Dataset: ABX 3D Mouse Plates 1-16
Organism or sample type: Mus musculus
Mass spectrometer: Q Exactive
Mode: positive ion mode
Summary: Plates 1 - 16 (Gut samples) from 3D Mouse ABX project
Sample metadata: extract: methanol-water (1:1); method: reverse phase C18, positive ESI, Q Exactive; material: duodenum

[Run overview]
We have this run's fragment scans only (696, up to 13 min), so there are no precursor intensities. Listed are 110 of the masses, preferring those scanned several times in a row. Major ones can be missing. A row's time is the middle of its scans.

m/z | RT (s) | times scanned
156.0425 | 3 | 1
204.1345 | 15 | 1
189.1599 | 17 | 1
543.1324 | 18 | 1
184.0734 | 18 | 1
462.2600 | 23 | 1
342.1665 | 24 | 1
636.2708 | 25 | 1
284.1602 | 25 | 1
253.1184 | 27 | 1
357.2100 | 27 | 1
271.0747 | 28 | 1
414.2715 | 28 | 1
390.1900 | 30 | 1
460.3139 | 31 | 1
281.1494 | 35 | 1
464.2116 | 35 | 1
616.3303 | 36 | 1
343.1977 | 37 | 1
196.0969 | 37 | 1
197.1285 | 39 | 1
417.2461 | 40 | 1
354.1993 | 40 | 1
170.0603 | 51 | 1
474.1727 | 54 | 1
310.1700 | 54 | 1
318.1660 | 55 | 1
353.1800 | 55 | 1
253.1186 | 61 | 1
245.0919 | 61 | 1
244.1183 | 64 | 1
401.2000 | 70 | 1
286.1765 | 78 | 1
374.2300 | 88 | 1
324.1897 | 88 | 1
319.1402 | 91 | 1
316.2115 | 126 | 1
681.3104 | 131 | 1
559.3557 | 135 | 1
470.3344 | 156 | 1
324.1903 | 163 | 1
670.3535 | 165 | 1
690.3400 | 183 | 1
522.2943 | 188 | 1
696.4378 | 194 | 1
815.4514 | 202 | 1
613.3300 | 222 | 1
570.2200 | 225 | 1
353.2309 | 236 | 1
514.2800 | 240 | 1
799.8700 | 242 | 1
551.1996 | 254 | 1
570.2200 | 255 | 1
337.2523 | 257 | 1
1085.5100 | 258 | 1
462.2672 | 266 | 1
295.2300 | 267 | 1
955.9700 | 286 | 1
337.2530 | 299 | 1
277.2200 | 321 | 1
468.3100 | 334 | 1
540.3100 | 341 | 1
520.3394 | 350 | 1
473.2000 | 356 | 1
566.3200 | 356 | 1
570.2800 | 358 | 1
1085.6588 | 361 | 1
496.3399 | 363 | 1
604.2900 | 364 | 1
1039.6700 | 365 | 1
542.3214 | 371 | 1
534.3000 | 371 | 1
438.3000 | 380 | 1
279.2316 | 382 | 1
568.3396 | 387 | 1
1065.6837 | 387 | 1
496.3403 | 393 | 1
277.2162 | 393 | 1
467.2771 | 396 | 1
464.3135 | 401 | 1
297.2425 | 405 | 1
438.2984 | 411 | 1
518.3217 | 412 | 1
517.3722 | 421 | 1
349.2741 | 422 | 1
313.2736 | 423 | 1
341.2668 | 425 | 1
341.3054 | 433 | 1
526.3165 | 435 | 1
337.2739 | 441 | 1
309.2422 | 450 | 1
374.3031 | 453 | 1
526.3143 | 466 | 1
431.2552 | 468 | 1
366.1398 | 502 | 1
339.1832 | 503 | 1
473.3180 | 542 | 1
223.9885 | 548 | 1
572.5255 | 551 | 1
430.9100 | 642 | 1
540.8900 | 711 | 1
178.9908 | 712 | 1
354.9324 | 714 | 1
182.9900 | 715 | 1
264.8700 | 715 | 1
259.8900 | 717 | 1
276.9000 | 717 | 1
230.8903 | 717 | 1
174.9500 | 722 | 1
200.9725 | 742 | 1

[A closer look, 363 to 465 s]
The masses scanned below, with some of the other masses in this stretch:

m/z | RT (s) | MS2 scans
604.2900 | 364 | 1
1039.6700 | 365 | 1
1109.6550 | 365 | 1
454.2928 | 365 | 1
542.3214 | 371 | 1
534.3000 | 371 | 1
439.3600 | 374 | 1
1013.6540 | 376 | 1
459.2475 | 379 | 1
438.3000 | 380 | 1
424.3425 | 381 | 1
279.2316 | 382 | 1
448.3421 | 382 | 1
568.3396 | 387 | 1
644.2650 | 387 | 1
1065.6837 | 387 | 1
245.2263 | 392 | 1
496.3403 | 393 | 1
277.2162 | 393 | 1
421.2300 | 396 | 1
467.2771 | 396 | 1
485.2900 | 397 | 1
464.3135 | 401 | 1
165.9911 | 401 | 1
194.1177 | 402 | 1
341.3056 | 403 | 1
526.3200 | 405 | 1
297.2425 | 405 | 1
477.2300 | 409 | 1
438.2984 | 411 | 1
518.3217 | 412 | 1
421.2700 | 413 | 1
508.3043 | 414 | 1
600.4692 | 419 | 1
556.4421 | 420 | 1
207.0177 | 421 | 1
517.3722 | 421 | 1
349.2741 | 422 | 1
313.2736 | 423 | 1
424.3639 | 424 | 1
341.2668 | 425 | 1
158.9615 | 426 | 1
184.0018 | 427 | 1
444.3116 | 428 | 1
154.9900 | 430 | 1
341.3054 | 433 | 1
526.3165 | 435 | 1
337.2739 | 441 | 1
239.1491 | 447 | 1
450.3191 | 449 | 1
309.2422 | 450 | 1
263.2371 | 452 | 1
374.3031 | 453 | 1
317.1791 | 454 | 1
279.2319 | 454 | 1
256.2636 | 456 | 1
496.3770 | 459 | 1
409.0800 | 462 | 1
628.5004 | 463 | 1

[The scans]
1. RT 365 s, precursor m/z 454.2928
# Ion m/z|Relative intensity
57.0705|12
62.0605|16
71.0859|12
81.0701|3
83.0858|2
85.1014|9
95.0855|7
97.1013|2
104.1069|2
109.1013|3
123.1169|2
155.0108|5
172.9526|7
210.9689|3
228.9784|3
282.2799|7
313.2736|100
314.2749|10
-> Level 3: LPE 16:0 | C21H44NO7P | [M+H]+.
Peak assignments: 313.2736 C19H37O3+; 282.2799 C18H36NO+; 155.0108 C3H8O5P+; 95.0855 C7H11+; 85.1014 C6H13+; 71.0859 C5H11+; 62.0605 C2H8NO+; 57.0705 C4H9+

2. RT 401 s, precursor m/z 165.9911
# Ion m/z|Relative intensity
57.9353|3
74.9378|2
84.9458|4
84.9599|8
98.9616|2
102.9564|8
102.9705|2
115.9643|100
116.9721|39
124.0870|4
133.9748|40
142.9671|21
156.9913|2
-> Reads as inorganic or metal-containing ion.

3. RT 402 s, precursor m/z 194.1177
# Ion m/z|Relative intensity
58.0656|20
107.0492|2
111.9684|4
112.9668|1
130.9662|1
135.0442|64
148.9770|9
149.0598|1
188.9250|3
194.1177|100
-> Tentatively (4-carboxyphenyl)methyl-trimethylazanium, C[N+](C)(C)Cc1ccc(C(=O)O)cc1 (C11H16NO2, [M]+).
Possible structures for C11H16NO2 [M]+ (probability): (4-carboxyphenyl)methyl-trimethylazanium, C[N+](C)(C)Cc1ccc(C(=O)O)cc1 (57%); (3-carboxyphenyl)methyl-trimethylazanium, C[N+](C)(C)Cc1cccc(C(=O)O)c1 (6%); other (37%)
Peak assignments: 194.1177 C11H16NO2+ precursor; 135.0442 C8H7O2+; 58.0656 C3H8N+

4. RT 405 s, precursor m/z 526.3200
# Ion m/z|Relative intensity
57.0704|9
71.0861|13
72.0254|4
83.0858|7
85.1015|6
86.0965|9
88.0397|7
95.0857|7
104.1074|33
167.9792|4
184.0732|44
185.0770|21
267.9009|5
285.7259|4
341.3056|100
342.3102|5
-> Small ions: 104.1074 C5H14NO+, 95.0857 C7H11+, 88.0397 C3H6NO2+, 86.0965 C5H12N+, 85.1015 C6H13+, 83.0858 C6H11+, 71.0861 C5H11+, 57.0704 C4H9+. Possible markers: 104.1074 (choline). No formula scored well. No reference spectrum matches.

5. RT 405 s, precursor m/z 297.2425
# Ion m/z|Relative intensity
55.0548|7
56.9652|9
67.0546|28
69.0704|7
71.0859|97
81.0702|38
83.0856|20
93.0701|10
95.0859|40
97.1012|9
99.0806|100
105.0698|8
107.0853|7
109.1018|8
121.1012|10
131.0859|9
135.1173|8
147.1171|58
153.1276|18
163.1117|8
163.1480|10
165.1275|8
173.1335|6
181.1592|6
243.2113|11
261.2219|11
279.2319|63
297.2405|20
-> Ion formula C18H33O3+; adduct and structure open.
Peak assignments: 297.2405 C18H33O3+ precursor; 279.2319 C18H31O2+; 261.2219 C18H29O+; 243.2113 C18H27+; 181.1592 C12H21O+; 165.1275 C11H17O+; 163.1480 C12H19+; 163.1117 C11H15O+; 153.1276 C10H17O+; 147.1171 C11H15+; 135.1173 C10H15+; 131.0859 C10H11+; 121.1012 C9H13+; 109.1018 C8H13+; 107.0853 C8H11+; 105.0698 C8H9+; 99.0806 C6H11O+; 97.1012 C7H13+; 95.0859 C7H11+; 93.0701 C7H9+; 83.0856 C6H11+; 81.0702 C6H9+; 71.0859 C5H11+; 69.0704 C5H9+; 67.0546 C5H7+; 55.0548 C4H7+

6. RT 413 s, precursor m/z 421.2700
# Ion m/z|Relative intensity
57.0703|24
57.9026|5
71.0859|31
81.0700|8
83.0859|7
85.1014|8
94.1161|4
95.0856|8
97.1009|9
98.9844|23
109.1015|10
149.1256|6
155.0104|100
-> Best ion formula, uncertain: C21H42O6P+. Likely class: Glycerophospholipids.
Possible structures for C21H41O6P [M+H]+ (probability): CPA(18:0/0:0), CCCCCCCCCCCCCCCCCC(=O)OCC1COP(=O)(O)O1 (41%); other (59%)
Peak assignments: 155.0104 C3H8O5P+; 109.1015 C8H13+; 98.9844 H4O4P+; 97.1009 C7H13+; 95.0856 C7H11+; 85.1014 C6H13+; 83.0859 C6H11+; 81.0700 C6H9+; 71.0859 C5H11+; 57.0703 C4H9+

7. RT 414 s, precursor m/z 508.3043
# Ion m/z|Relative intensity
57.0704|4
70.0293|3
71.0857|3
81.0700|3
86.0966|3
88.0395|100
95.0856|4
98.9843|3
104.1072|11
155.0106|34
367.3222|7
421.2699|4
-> Best ion formula, uncertain: C24H47NO8P+. Likely class: Glycerophospholipids.
Peak assignments: 367.3222 C23H43O3+; 155.0106 C3H8O5P+; 104.1072 C5H14NO+; 95.0856 C7H11+; 88.0395 C3H6NO2+

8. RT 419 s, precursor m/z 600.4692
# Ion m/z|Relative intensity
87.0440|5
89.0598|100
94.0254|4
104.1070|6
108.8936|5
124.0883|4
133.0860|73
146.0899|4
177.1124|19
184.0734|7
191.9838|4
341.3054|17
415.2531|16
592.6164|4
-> [M+NH4]+ of C30H62O10; probably Polidocanol, CCCCCCCCCCCCOCCOCCOCCOCCOCCOCCOCCOCCOCCO or a near isomer. Likely class: Organooxygen compounds.
Peak assignments: 415.2531 C18H39O10+; 177.1124 C8H17O4+; 133.0860 C6H13O3+; 89.0598 C4H9O2+; 87.0440 C4H7O2+

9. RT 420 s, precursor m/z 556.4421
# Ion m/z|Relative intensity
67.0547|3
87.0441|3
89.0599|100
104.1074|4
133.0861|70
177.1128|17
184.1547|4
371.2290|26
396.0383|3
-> [M+NH4]+ of C28H58O9; probably Octaethylene glycol monododecyl ether, CCCCCCCCCCCCOCCOCCOCCOCCOCCOCCOCCOCCO or a near isomer. Likely class: Organooxygen compounds.
Peak assignments: 371.2290 C16H35O9+; 177.1128 C8H17O4+; 133.0861 C6H13O3+; 89.0599 C4H9O2+

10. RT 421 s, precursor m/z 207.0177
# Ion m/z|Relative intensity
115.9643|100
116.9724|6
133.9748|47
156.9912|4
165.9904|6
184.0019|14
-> Reads as inorganic or metal-containing ion. This scan alone may not settle the call.

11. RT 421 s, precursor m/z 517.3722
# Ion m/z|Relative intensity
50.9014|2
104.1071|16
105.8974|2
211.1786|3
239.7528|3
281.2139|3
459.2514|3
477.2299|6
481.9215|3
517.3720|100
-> Ion formula C26H54NaO8+; adduct and structure open. Another ion of the same compound would help confirm this.

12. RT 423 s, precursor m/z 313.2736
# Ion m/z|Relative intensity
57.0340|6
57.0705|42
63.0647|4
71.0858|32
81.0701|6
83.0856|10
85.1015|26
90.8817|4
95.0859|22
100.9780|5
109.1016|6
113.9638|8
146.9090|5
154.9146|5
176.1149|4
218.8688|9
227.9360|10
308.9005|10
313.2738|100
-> Likely the lipid MG 16:0 (C19H38O4, [M+H-H2O]+).
Peak assignments: 313.2738 C19H37O3+ precursor; 109.1016 C8H13+; 95.0859 C7H11+; 85.1015 C6H13+; 83.0856 C6H11+; 81.0701 C6H9+; 71.0858 C5H11+; 57.0705 C4H9+; 57.0340 C3H5O+

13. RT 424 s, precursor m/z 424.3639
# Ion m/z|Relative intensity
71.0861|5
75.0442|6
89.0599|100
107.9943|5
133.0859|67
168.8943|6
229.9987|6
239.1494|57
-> [M+NH4]+ of C22H46O6; probably Laureth-5, CCCCCCCCCCCCOCCOCCOCCOCCOCCO or a near isomer.
Possible structures for C22H46O6 [M+NH4]+ (probability): Laureth-5, CCCCCCCCCCCCOCCOCCOCCOCCOCCO (48%); CCCCCCCCCCC(C)OCCOCCOCCOCCOCCO (17%); CCCCCCCCCC(CC)OCCOCCOCCOCCOCCO (9%); CCCCCCCC(CCCC)OCCOCCOCCOCCOCCO (4%); other (22%)
Peak assignments: 239.1494 C10H23O6+; 75.0442 C3H7O2+; 71.0861 C5H11+

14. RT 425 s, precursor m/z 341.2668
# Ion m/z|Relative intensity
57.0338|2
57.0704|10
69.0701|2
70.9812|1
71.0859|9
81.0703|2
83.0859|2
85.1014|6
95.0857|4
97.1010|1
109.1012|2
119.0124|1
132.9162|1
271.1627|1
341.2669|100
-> Tentatively Triethylene Glycol Monododecyl Ether, CCCCCCCCCCCCOCCOCCOCCO or a related isomer (C18H38O4, [M+Na]+). Likely class: Organooxygen compounds. Another ion of the same compound would help confirm this.
Peak assignments: 341.2669 C18H38NaO4+ precursor; 109.1012 C8H13+; 97.1010 C7H13+; 95.0857 C7H11+; 85.1014 C6H13+; 83.0859 C6H11+; 81.0703 C6H9+; 71.0859 C5H11+; 69.0701 C5H9+; 57.0704 C4H9+; 57.0338 C3H5O+

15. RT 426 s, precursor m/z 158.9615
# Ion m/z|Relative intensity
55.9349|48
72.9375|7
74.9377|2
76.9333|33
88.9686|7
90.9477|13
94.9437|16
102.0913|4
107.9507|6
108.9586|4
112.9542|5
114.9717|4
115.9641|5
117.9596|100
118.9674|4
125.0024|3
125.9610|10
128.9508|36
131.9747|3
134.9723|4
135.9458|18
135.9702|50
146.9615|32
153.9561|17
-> Reads as salt cluster ion.

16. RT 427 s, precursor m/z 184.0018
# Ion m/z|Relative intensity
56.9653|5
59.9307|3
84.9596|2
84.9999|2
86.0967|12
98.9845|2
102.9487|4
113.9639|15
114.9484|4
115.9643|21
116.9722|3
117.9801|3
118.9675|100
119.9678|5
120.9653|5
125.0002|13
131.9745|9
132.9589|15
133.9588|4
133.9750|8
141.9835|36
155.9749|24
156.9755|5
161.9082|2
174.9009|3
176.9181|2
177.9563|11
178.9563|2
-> Reads as inorganic or metal-containing ion.

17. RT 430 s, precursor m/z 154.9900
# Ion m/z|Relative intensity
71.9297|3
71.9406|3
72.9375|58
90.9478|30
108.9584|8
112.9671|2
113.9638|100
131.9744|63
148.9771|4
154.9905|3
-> Reads as inorganic or metal-containing ion.

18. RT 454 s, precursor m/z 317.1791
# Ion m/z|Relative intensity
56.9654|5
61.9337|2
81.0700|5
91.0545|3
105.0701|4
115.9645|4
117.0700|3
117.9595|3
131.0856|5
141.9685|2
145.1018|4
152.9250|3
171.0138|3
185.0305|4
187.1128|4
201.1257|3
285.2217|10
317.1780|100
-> Small ions: 145.1018 C11H13+, 131.0856 C10H11+, 117.0700 C9H9+, 105.0701 C8H9+, 91.0545 C7H7+, 81.0700 C6H9+. Possible markers: 91.0545 (benzyl or tropylium). No formula scored well. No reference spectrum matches.

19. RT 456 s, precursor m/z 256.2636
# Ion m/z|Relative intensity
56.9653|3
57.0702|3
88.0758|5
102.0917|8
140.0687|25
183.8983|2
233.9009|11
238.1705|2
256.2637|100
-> Ion C16H34NO+, likely [M+H]+ of C16H33NO; structure open.

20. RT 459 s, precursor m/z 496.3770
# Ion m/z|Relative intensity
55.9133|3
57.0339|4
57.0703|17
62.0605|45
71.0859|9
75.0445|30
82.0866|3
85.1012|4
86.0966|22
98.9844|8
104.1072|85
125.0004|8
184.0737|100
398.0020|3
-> A weak lead: LPC O-17:0, C25H54NO6P, [M+H]+.
Peak assignments: 184.0737 C5H15NO4P+; 125.0004 C2H6O4P+; 104.1072 C5H14NO+; 98.9844 H4O4P+; 86.0966 C5H12N+; 85.1012 C6H13+; 75.0445 C3H7O2+; 71.0859 C5H11+; 62.0605 C2H8NO+; 57.0703 C4H9+; 57.0339 C3H5O+

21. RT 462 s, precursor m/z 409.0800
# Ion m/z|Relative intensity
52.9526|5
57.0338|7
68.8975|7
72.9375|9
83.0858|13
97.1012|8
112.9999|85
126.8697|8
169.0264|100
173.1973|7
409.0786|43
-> Small ions: 97.1012 C7H13+, 83.0858 C6H11+, 57.0338 C3H5O+. Tentative formulas, best first: C17H18N2O8P+ 0.34; C18H18ClN2O7+ 0.32. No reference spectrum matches.

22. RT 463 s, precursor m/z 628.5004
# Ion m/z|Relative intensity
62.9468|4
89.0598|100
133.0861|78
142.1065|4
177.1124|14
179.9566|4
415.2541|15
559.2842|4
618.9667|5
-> Tentatively CCCCCCCCCCCCCCOCCOCCOCCOCCOCCOCCOCCOCCOCCO or a related isomer (C32H66O10, [M+NH4]+).
Peak assignments: 415.2541 C18H39O10+; 177.1124 C8H17O4+; 133.0861 C6H13O3+; 89.0598 C4H9O2+

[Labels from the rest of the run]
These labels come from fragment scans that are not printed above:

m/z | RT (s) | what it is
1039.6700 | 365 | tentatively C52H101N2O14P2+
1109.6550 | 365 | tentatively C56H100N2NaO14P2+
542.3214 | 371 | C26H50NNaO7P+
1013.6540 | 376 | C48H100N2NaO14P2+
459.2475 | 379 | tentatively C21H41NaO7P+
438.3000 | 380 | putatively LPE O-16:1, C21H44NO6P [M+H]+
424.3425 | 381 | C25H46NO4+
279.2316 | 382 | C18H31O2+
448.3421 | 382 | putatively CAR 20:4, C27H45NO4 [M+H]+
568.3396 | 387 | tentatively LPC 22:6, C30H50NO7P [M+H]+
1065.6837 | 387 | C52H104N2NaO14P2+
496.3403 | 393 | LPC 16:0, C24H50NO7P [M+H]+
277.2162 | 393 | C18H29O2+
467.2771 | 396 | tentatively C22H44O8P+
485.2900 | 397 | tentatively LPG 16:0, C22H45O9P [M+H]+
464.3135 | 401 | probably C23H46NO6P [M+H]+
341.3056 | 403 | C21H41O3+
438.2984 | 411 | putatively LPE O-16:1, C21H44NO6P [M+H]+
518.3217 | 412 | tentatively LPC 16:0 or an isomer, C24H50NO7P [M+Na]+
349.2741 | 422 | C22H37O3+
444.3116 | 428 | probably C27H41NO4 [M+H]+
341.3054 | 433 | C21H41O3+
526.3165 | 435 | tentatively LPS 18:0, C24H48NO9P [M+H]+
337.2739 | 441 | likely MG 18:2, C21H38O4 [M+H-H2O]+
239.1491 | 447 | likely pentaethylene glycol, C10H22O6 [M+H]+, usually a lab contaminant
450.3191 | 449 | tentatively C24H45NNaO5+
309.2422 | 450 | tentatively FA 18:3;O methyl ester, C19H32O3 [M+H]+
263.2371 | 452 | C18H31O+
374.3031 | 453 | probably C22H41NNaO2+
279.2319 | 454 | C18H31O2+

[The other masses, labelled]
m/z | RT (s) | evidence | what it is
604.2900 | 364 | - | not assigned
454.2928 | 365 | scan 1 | LPE 16:0, C21H44NO7P [M+H]+
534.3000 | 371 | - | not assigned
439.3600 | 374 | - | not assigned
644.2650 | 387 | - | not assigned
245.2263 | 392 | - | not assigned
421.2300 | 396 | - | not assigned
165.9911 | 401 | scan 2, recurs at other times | probably an inorganic or metal-containing ion (perhaps background, or a peak's tail)
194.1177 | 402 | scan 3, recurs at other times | tentatively (4-carboxyphenyl)methyl-trimethylazanium, C11H16NO2 [M]+, usually a lab contaminant (perhaps background, or a peak's tail)
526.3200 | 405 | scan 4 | not assigned
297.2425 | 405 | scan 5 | C18H33O3+
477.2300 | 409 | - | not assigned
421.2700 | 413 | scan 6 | tentatively C21H42O6P+
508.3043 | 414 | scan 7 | tentatively C24H47NO8P+
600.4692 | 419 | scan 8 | likely Polidocanol or an isomer, C30H62O10 [M+NH4]+, usually a lab contaminant
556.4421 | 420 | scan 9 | likely Octaethylene glycol monododecyl ether or an isomer, C28H58O9 [M+NH4]+, usually a lab contaminant
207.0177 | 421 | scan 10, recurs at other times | probably an inorganic or metal-containing ion (perhaps background, or a peak's tail)
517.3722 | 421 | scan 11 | probably C26H54NaO8+
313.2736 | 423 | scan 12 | likely MG 16:0, C19H38O4 [M+H-H2O]+
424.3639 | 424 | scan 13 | likely Laureth-5 or an isomer, C22H46O6 [M+NH4]+, usually a lab contaminant
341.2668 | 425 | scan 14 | tentatively Triethylene Glycol Monododecyl Ether or an isomer, C18H38O4 [M+Na]+, usually a lab contaminant
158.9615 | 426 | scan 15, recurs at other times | probably a salt cluster ion (perhaps background, or a peak's tail)
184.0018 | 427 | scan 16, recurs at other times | probably an inorganic or metal-containing ion (perhaps background, or a peak's tail)
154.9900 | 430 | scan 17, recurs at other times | probably an inorganic or metal-containing ion (perhaps background, or a peak's tail)
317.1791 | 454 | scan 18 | not assigned
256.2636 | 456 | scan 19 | probably C16H33NO [M+H]+
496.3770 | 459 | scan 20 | tentatively LPC O-17:0, C25H54NO6P [M+H]+
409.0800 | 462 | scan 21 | not assigned
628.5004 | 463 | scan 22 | tentatively CCCCCCCCCCCCCCOCCOCCOCCOCCOCCOCCOCCOCCOCCO or an isomer, C32H66O10 [M+NH4]+, usually a lab contaminant